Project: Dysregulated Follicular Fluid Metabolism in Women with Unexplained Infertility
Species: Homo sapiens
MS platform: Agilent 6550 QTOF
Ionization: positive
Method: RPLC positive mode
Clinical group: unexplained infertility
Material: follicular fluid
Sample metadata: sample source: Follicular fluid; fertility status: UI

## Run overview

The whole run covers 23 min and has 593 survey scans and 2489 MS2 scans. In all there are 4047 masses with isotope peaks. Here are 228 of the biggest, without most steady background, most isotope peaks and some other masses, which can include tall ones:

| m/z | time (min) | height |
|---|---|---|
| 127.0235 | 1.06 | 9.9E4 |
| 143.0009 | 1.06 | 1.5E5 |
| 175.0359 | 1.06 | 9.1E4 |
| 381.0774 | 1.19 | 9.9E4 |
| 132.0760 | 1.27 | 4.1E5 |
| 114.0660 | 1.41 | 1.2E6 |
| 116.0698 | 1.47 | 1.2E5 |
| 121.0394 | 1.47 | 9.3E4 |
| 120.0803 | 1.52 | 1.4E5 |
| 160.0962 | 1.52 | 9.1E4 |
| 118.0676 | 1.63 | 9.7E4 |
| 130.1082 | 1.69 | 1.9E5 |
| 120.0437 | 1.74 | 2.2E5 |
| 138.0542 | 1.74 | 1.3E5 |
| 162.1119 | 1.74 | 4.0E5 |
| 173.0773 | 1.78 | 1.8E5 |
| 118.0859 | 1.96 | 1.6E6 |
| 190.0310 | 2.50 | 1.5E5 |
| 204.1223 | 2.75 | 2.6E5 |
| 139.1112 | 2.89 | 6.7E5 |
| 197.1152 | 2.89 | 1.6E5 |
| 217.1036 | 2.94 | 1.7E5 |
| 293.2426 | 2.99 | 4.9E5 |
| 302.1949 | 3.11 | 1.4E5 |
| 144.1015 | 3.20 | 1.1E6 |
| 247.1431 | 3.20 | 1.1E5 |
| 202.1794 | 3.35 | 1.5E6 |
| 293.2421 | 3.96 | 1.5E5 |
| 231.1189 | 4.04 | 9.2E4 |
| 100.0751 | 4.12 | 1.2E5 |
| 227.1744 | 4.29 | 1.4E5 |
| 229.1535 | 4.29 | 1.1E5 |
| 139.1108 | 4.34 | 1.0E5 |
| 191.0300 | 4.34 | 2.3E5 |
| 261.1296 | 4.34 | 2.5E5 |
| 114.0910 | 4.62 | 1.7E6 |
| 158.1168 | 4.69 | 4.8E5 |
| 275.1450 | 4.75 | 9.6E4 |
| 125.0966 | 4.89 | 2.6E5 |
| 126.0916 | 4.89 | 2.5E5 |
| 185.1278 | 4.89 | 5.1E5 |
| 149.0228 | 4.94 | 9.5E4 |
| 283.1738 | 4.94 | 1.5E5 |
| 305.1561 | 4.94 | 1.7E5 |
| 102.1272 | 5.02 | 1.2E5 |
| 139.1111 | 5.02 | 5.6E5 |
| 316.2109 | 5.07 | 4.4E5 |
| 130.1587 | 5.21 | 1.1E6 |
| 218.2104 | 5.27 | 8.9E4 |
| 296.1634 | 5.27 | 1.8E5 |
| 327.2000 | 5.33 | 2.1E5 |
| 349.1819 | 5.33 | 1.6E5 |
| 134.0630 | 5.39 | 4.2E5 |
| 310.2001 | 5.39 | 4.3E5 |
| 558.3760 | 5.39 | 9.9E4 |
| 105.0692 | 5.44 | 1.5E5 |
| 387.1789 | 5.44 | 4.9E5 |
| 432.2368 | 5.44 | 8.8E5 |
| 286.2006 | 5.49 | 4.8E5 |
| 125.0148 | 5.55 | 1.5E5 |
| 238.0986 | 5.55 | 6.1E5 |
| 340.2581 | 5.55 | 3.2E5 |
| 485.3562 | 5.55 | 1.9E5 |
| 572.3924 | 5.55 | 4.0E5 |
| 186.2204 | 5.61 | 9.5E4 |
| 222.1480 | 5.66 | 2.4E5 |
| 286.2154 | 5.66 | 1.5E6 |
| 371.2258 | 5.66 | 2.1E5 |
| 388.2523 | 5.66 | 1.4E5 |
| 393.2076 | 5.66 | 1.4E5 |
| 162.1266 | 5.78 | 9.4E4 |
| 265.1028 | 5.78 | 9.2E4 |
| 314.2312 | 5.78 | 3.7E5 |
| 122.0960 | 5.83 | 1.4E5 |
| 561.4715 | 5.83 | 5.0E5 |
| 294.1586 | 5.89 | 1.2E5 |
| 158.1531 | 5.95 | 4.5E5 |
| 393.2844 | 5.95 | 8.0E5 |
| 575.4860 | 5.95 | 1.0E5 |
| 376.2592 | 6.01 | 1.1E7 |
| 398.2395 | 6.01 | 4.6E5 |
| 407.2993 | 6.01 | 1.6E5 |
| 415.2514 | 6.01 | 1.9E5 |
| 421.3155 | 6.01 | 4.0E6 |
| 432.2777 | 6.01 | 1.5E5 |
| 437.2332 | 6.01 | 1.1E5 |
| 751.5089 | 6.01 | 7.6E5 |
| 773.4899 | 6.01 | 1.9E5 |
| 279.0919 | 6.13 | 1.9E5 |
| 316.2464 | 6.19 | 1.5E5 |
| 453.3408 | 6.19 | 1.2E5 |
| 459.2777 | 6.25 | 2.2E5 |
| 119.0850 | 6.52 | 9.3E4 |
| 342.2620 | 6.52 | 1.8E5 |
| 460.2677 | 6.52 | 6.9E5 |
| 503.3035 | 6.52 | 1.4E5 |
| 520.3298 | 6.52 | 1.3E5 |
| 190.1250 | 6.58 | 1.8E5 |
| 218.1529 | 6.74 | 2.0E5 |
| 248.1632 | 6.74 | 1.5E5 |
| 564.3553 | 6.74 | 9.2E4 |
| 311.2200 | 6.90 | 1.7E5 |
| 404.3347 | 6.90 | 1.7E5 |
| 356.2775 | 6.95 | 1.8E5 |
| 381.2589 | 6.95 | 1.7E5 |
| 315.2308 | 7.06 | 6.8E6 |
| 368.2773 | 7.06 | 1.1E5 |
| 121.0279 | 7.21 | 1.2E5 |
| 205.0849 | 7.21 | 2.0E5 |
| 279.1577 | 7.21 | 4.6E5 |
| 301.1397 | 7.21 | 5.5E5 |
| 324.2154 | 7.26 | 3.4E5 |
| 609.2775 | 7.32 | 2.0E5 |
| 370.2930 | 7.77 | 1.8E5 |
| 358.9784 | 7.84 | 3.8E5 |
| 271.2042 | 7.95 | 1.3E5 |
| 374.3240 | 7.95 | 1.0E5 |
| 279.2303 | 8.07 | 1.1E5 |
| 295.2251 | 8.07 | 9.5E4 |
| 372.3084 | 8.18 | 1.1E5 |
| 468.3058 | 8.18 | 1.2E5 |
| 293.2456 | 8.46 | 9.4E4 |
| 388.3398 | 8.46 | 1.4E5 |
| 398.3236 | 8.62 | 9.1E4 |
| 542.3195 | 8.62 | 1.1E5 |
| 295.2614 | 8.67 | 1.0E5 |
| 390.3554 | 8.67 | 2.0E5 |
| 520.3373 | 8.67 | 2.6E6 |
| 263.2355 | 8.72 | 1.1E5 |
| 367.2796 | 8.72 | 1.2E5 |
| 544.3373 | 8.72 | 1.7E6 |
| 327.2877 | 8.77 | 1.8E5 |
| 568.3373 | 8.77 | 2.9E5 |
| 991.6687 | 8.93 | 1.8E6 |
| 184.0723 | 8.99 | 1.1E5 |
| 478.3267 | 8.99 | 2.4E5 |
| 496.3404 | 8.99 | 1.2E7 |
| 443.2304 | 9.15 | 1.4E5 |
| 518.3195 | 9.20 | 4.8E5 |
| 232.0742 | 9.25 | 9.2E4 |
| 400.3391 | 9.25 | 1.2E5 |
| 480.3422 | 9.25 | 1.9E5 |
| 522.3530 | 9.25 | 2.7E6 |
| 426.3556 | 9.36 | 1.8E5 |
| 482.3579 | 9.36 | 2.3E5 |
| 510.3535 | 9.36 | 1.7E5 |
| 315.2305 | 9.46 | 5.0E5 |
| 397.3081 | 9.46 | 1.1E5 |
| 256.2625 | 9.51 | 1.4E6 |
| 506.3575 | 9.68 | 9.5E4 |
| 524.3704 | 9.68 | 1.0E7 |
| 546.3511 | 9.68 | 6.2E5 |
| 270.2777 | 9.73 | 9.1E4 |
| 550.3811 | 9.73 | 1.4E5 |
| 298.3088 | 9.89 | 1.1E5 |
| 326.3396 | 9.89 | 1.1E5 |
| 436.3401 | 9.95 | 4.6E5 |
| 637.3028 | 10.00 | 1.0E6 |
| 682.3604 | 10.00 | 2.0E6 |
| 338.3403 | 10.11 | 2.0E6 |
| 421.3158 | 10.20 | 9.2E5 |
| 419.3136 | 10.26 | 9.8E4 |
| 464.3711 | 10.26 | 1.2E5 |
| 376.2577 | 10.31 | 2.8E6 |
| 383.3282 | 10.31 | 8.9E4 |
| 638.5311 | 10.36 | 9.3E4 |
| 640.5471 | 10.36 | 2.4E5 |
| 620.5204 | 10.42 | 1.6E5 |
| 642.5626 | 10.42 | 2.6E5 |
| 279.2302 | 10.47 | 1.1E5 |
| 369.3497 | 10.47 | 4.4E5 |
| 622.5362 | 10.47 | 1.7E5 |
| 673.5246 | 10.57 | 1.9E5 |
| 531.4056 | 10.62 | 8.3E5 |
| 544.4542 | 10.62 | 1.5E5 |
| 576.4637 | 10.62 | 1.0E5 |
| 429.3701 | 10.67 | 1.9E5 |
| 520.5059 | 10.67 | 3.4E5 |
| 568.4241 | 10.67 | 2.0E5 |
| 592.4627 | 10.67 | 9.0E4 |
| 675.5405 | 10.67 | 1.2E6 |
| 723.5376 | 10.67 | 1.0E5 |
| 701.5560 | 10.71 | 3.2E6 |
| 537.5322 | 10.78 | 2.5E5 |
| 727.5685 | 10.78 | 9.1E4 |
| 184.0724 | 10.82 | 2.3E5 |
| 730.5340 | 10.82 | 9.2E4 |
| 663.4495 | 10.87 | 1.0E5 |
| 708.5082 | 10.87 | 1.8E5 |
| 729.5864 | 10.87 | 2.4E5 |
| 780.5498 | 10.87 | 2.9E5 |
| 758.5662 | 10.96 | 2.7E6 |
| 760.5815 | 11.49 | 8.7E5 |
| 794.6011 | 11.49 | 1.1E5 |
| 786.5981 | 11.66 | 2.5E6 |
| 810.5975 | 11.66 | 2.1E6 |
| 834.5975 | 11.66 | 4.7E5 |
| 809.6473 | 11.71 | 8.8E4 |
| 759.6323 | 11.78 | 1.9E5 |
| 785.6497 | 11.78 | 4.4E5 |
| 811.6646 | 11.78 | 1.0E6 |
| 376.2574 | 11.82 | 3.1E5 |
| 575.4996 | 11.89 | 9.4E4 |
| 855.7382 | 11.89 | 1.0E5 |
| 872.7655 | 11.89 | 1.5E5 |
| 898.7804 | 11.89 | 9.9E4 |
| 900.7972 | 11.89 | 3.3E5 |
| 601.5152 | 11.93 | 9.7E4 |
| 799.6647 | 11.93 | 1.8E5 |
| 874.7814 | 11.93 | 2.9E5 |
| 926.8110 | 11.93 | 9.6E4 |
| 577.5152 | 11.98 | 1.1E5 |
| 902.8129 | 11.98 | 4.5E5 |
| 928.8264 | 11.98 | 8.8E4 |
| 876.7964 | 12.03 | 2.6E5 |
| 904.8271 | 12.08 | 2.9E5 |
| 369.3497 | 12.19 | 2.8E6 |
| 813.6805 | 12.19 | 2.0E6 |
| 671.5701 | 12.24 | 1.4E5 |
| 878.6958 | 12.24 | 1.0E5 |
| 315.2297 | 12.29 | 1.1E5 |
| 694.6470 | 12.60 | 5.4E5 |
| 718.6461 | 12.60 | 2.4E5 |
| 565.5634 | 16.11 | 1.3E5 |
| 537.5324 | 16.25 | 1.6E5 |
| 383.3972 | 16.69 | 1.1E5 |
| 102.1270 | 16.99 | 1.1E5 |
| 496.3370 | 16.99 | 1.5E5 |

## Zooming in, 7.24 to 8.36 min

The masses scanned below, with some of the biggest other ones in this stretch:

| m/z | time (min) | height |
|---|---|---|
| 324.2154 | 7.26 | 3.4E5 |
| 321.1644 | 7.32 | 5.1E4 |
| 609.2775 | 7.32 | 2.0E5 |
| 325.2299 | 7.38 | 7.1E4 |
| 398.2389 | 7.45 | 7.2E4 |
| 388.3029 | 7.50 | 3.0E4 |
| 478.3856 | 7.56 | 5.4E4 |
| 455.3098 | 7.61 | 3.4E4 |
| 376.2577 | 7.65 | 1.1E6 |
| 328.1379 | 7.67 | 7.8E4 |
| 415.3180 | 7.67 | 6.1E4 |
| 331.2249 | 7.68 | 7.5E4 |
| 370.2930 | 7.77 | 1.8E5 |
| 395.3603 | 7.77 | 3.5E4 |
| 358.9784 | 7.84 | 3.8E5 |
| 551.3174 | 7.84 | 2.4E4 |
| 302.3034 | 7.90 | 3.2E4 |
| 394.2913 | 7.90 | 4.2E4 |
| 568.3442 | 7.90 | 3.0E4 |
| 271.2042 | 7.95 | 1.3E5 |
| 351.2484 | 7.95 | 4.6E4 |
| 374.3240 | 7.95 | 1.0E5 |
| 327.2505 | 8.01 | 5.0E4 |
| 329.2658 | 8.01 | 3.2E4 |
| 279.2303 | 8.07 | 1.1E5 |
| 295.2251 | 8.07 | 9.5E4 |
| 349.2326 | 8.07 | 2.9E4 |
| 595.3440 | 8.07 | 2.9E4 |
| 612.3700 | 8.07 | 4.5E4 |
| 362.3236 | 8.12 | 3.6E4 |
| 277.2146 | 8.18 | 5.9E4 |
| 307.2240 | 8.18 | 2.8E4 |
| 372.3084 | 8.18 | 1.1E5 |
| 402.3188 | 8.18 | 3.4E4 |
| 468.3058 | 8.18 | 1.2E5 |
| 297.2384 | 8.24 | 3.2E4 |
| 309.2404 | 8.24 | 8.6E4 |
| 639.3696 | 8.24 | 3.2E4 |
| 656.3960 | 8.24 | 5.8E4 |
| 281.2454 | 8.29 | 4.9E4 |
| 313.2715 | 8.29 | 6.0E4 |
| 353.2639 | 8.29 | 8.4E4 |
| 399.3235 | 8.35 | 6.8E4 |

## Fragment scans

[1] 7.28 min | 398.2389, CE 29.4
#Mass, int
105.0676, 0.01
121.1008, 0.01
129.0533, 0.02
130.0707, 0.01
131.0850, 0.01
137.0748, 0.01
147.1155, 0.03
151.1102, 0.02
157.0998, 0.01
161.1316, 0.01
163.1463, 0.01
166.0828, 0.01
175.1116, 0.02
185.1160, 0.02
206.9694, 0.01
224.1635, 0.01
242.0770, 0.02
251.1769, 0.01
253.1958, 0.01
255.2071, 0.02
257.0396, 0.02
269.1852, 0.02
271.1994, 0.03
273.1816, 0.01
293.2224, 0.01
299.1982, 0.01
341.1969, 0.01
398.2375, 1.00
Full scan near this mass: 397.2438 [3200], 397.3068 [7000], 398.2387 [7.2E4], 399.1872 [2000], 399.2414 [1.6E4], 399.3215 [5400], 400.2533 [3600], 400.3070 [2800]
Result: Tentatively CC(C)(C)C(=O)Nc1cc(NC(=O)C(C)(C)C)cc(NC(=O)C(C)(C)C)c1 (C21H33N3O3, [M+Na]+). Likely class: Benzene and substituted derivatives. This ion alone may not settle the call.

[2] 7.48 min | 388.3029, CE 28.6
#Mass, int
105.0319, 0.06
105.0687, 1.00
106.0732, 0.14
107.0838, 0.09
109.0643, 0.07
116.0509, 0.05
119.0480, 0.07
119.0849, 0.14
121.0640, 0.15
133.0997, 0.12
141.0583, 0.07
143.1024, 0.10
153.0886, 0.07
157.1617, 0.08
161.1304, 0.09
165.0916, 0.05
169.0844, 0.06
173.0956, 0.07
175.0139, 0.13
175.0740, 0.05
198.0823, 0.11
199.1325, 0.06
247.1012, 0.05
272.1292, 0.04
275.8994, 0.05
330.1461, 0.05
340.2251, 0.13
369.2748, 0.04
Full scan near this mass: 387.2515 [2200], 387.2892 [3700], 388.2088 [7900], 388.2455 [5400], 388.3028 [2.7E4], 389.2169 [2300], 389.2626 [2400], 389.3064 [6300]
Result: Small ions: 133.0997 C10H13+, 121.0640 C8H9O+, 119.0849 C9H11+, 109.0643 C7H9O+, 105.0687 C8H9+. Formula candidates: C21H42NO5+ 0.42. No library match.

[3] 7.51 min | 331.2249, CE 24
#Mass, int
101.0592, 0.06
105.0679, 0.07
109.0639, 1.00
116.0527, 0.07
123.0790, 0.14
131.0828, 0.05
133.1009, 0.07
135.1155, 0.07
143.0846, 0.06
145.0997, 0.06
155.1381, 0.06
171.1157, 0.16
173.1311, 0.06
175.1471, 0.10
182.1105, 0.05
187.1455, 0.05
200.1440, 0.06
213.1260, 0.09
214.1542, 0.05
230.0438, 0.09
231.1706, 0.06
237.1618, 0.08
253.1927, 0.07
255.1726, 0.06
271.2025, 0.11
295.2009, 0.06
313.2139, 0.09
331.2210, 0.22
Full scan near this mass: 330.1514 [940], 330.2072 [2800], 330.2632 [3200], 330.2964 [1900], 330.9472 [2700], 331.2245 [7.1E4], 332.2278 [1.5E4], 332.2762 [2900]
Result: Ion formula C21H31O3+; adduct and structure open. Likely class: Steroids and steroid derivatives.

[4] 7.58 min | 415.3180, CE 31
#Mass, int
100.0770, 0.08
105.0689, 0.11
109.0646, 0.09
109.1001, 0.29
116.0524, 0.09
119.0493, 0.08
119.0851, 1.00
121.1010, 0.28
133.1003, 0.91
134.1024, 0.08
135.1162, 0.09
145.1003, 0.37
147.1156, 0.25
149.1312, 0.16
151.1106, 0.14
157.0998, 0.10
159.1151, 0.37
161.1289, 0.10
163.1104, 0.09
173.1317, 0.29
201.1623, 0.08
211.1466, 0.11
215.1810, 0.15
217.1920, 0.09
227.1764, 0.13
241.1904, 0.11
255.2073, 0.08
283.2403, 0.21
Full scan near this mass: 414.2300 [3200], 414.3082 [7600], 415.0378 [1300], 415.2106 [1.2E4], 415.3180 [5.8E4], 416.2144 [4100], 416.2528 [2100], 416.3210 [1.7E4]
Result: Fragments: 133.1003 C10H13+, 119.0851 C9H11+. Ion formula C27H43O3+; adduct and structure open.

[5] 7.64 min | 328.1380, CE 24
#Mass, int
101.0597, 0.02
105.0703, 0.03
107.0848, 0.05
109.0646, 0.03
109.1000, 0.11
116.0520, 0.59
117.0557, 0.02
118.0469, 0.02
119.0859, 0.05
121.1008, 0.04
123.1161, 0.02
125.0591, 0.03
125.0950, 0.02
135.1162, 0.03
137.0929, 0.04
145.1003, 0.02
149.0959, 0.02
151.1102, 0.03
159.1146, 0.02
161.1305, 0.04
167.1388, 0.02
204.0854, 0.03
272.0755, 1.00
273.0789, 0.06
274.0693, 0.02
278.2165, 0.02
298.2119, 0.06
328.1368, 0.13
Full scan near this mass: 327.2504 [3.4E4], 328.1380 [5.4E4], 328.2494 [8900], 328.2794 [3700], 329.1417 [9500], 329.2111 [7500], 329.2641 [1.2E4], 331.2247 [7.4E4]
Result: Losses from the precursor: C4H8 to 272.0755. Tentative composition C15H22NO7+. The call may need more than this one scan.

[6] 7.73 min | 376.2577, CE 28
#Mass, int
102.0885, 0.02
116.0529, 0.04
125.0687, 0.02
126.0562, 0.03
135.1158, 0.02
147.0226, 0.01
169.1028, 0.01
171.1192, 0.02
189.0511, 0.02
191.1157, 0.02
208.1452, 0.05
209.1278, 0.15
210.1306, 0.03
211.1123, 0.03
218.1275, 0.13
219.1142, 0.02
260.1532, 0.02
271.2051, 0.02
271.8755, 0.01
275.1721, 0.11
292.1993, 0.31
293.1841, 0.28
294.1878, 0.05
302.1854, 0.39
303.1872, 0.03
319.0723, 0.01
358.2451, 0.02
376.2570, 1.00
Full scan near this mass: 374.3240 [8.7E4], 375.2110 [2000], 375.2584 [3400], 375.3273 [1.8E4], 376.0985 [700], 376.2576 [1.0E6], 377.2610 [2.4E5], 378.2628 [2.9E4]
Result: Ion formula C21H34N3O3+; adduct and structure open.

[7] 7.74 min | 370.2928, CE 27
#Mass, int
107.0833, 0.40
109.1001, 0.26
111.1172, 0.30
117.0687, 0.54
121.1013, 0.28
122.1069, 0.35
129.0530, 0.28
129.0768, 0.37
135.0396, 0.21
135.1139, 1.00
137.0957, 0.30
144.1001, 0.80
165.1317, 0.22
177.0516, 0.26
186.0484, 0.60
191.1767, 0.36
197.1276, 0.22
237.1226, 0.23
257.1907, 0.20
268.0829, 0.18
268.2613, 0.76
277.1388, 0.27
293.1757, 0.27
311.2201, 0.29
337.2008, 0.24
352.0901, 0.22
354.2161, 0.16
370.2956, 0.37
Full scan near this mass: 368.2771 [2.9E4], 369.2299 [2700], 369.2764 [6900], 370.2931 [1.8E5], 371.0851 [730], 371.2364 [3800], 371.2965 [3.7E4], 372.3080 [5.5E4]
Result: Losses from the precursor: C3H9N to 311.2201. Ion formula C21H40NO4+; adduct and structure open. A better scan would help confirm this. Much of the strong signal is not assigned to this ion.

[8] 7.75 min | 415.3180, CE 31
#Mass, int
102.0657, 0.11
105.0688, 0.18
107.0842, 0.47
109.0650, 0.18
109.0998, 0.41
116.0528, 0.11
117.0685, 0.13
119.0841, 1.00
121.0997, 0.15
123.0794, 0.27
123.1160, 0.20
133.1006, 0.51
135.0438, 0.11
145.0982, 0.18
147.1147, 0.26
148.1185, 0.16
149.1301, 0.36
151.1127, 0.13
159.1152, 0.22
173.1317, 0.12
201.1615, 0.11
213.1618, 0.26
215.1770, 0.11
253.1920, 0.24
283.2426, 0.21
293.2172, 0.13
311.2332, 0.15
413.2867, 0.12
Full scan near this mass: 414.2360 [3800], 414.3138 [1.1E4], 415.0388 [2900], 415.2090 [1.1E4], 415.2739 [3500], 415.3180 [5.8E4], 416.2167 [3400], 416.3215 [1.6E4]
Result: Peaks explained: 133.1006 C10H13+, 119.0841 C9H11+. Ion formula C27H43O3+; adduct and structure open.

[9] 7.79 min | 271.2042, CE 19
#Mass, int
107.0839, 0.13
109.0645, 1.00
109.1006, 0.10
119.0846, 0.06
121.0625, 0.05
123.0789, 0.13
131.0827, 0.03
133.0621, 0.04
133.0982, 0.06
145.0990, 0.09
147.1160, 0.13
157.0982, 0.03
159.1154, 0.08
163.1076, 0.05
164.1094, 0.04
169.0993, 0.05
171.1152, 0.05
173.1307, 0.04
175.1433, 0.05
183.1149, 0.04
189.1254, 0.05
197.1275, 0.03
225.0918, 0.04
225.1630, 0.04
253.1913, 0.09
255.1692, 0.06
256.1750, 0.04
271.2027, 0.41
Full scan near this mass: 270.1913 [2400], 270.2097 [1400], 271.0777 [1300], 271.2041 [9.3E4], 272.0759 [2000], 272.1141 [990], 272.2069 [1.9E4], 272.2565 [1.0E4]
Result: Ion formula C19H27O+; adduct and structure open.
Possible structures for C19H26O [M+H]+ (probability):
- 8% Androstadienoned, CC12C=CCC1C1CCC3=CC(=O)CCC3(C)C1CC2
- 5% CC12CCC(=O)C=C1CCC1C2CCC23CC2CCC13
- 5% CC1CC=C2C1CCC1C2CCC2=CC(=O)CCC21C
- 82% something else

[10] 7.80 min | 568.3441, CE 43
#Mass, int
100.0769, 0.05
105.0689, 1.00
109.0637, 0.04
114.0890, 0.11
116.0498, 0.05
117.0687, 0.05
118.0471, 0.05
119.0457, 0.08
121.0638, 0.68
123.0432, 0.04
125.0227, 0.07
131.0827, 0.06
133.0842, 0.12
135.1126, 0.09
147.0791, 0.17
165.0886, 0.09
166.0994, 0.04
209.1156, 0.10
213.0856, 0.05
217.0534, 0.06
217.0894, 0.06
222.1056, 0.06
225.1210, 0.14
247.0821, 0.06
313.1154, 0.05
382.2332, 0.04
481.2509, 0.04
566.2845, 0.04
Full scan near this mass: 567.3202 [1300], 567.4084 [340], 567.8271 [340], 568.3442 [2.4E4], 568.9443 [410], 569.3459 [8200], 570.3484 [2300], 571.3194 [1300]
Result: Small ions: 125.0227 C6H5O3+, 105.0689 C8H9+. No formula scored well. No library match.

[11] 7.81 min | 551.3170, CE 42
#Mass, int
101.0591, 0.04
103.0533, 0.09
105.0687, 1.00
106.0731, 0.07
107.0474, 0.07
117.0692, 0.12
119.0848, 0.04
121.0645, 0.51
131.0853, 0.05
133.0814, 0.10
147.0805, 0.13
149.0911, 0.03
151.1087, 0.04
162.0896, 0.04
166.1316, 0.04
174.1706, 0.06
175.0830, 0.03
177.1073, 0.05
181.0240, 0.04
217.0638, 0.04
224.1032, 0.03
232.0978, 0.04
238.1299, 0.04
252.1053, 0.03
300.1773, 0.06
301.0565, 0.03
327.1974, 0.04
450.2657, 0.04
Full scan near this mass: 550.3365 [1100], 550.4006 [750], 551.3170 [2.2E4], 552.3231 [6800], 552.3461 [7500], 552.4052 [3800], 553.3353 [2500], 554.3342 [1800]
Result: Small ions: 174.1706 C7H20N5+, 121.0645 C8H9O+, 117.0692 C9H9+, 105.0687 C8H9+, 103.0533 C8H7+. No formula scored well. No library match.

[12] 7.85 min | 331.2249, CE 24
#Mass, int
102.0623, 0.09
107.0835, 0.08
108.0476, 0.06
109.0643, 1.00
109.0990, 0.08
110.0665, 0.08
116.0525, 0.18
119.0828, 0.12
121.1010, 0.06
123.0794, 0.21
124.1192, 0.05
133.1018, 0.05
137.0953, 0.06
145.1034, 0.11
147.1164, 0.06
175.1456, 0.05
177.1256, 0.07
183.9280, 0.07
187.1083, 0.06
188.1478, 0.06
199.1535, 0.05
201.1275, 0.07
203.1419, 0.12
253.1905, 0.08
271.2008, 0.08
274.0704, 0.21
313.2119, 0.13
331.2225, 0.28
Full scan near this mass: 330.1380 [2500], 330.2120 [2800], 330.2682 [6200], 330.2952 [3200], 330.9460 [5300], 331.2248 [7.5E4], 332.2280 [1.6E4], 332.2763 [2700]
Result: Fragments: 203.1419 C14H19O+, 123.0794 C8H11O+, 109.0643 C7H9O+. Ion formula C21H31O3+; adduct and structure open. Likely class: Steroids and steroid derivatives.
Possible structures for C21H30O3 [M+H]+ (probability):
- 13% 16alpha-hydroxyprogesterone, CC(=O)C1C(O)CC2C3CCC4=CC(=O)CCC4(C)C3CCC21C
- 13% hydroxyprogesterone, CC(=O)C1(O)CCC2C3CCC4=CC(=O)CCC4(C)C3CCC21C
- 7% COC(=O)C1CCC2C3CCC4=CC(=O)CCC4(C)C3CCC12C
- 67% something else

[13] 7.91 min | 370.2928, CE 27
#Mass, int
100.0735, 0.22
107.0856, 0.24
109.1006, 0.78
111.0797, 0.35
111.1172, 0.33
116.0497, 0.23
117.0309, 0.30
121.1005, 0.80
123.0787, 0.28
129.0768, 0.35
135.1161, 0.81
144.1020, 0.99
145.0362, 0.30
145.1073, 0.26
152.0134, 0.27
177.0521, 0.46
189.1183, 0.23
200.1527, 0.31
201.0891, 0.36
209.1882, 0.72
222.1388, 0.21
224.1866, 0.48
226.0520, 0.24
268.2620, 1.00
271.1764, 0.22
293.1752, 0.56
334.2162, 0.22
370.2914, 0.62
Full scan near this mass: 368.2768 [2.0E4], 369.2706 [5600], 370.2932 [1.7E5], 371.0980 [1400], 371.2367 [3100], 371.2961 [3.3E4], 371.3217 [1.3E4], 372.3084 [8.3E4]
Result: Ion formula C21H40NO4+; adduct and structure open. A better scan would help confirm this.

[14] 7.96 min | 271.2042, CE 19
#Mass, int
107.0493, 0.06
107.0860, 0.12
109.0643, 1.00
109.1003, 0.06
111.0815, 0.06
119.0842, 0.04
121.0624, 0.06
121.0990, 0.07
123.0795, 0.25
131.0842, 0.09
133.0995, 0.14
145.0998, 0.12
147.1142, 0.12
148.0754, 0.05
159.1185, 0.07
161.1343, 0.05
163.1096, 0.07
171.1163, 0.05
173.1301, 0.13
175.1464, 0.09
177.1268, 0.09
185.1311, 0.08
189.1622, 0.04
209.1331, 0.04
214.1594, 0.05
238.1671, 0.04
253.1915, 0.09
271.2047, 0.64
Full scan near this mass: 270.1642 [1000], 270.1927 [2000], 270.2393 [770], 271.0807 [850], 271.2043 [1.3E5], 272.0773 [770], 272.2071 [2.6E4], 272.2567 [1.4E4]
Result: Ion formula C19H27O+; adduct and structure open. Likely class: Steroids and steroid derivatives. A better scan would help confirm this.
Possible structures (probability):
- 5% C=C1CCC2(C)CCC3C4=C(CCC3C12)CC(=O)CC4 as [M+H]+
- 4% Normethandrone, CC1(O)CCC2C3CCC4=CC(=O)CCC4C3CCC21C as [M+H-H2O]+
- 3% CC1=CCC2C3CCC4=CC(=O)CCC4C3CCC12C as [M+H]+
- 88% something else

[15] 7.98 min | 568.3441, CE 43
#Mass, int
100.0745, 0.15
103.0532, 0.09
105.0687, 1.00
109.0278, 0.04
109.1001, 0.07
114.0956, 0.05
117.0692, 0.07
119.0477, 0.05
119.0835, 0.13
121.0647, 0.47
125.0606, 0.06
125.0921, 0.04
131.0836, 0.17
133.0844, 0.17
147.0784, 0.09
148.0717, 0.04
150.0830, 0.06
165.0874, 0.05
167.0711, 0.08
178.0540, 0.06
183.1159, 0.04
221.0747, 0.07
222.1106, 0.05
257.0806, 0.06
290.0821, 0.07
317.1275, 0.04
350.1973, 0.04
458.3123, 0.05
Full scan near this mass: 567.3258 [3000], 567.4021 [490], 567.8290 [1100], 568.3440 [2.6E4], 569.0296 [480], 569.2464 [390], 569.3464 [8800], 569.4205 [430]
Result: Small ions: 121.0647 C8H9O+, 117.0692 C9H9+, 109.1001 C8H13+, 105.0687 C8H9+, 103.0532 C8H7+. No formula scored well. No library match.

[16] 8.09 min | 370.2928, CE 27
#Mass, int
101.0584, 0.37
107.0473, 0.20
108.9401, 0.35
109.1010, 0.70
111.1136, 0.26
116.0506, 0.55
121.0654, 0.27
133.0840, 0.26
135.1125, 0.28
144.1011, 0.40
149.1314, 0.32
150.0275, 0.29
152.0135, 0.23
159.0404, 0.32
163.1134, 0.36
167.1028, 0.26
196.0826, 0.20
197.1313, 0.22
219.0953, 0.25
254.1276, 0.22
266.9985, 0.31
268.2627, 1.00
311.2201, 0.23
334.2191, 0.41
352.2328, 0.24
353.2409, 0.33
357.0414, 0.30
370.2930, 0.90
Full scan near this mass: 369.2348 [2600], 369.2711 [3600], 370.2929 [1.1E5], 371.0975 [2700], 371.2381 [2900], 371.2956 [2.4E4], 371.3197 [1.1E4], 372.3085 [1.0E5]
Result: Losses from the precursor: C3H9N to 311.2201. Peaks explained: 268.2627 C17H34NO+, 144.1011 C7H14NO2+, 109.1010 C8H13+. Tentative composition C21H40NO4+.

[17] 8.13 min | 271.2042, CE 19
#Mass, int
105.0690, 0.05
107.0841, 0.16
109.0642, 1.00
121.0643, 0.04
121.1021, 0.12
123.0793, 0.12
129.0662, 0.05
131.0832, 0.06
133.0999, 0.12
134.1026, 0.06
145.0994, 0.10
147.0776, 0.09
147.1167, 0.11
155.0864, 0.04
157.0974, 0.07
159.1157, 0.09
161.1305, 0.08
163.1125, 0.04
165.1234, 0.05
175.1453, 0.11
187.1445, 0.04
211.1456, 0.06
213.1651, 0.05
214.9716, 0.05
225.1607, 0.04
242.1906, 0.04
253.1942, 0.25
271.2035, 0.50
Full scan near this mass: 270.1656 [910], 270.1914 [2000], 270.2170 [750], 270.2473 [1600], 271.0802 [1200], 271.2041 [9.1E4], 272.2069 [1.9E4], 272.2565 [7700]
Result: Ion formula C19H27O+; adduct and structure open.
Possible structures for C19H26O [M+H]+ (probability):
- 8% Androstadienoned, CC12C=CCC1C1CCC3=CC(=O)CCC3(C)C1CC2
- 5% CC12CCC(=O)C=C1CCC1C2CCC23CC2CCC13
- 5% CC1CC=C2C1CCC1C2CCC2=CC(=O)CCC21C
- 82% something else

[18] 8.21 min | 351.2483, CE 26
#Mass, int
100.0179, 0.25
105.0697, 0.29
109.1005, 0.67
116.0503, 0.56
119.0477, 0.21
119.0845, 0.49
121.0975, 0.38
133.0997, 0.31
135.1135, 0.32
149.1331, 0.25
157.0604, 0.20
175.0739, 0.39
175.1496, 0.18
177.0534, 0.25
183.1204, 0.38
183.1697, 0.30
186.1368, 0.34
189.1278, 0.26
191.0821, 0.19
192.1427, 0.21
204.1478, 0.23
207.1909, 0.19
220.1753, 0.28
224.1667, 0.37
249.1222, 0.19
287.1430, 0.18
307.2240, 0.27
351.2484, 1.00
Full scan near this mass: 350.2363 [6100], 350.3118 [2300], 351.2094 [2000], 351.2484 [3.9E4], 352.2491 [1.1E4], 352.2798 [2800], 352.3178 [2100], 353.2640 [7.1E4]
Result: Small ions: 133.0997 C10H13+, 119.0845 C9H11+, 109.1005 C8H13+, 105.0697 C8H9+. No formula scored well. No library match.

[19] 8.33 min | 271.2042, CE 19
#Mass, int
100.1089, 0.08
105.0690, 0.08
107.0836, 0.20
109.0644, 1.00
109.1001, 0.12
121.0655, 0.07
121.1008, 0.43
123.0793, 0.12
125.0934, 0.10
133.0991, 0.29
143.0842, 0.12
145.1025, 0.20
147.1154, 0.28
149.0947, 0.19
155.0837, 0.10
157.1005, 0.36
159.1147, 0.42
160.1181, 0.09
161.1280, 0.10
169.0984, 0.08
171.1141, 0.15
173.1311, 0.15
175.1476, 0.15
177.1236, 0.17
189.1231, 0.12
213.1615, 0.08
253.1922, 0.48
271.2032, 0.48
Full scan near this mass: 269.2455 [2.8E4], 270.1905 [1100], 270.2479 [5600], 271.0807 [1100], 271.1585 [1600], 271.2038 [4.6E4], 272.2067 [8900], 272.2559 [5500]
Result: Assigned product ions: 121.1008 C9H13+, 109.0644 C7H9O+. Ion formula C19H27O+; adduct and structure open.
Possible structures for C19H26O [M+H]+ (probability):
- 8% Androstadienoned, CC12C=CCC1C1CCC3=CC(=O)CCC3(C)C1CC2
- 5% CC12CCC(=O)C=C1CCC1C2CCC23CC2CCC13
- 5% CC1CC=C2C1CCC1C2CCC2=CC(=O)CCC21C
- 82% something else

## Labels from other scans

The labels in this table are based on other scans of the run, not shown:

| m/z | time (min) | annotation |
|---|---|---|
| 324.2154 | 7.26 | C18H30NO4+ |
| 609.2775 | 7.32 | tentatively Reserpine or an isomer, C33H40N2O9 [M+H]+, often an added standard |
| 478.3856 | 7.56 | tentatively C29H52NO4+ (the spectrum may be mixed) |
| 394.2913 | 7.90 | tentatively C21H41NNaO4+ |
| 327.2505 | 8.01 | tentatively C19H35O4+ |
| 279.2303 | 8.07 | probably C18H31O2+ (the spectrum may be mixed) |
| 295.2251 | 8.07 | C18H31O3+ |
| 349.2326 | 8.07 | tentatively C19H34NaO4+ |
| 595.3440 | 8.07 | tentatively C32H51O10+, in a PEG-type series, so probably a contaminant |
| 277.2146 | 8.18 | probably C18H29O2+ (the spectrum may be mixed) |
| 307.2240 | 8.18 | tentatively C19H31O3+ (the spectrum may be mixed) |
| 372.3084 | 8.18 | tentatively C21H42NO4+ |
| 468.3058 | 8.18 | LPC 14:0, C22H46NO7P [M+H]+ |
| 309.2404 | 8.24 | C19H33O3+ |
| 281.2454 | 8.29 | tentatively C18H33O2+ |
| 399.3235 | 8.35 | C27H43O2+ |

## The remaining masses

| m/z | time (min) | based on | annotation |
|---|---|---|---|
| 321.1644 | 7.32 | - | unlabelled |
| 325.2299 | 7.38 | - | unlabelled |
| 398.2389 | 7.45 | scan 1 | tentatively CC(C)(C)C(=O)Nc1cc(NC(=O)C(C)(C)C)cc(NC(=O)C(C)(C)C)c1, C21H33N3O3 [M+Na]+, usually a lab contaminant |
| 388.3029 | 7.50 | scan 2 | unlabelled |
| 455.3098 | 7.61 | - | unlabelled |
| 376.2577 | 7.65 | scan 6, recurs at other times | C21H34N3O3+ (perhaps background, or a peak's tail) |
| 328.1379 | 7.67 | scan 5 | tentatively C15H22NO7+ |
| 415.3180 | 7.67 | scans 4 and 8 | C27H43O3+ |
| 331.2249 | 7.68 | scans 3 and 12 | C21H31O3+ |
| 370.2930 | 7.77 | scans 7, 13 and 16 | probably C21H40NO4+ (the spectrum may be mixed) |
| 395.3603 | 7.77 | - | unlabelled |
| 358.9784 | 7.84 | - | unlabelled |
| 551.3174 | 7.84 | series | probably an ethoxylated polymer, one of a series with steps of C2H4O |
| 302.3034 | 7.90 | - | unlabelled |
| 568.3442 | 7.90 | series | probably an ethoxylated polymer, one of a series with steps of C2H4O |
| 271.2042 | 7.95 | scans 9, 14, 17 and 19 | C19H27O+ |
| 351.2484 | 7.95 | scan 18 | unlabelled |
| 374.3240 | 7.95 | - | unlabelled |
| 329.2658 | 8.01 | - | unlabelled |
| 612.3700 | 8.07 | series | probably an ethoxylated polymer, one of a series with steps of C2H4O |
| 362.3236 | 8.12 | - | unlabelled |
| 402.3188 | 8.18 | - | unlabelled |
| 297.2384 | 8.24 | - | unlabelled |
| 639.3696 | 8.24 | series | probably an ethoxylated polymer, one of a series with steps of C2H4O |
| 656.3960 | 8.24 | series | probably an ethoxylated polymer, one of a series with steps of C2H4O |
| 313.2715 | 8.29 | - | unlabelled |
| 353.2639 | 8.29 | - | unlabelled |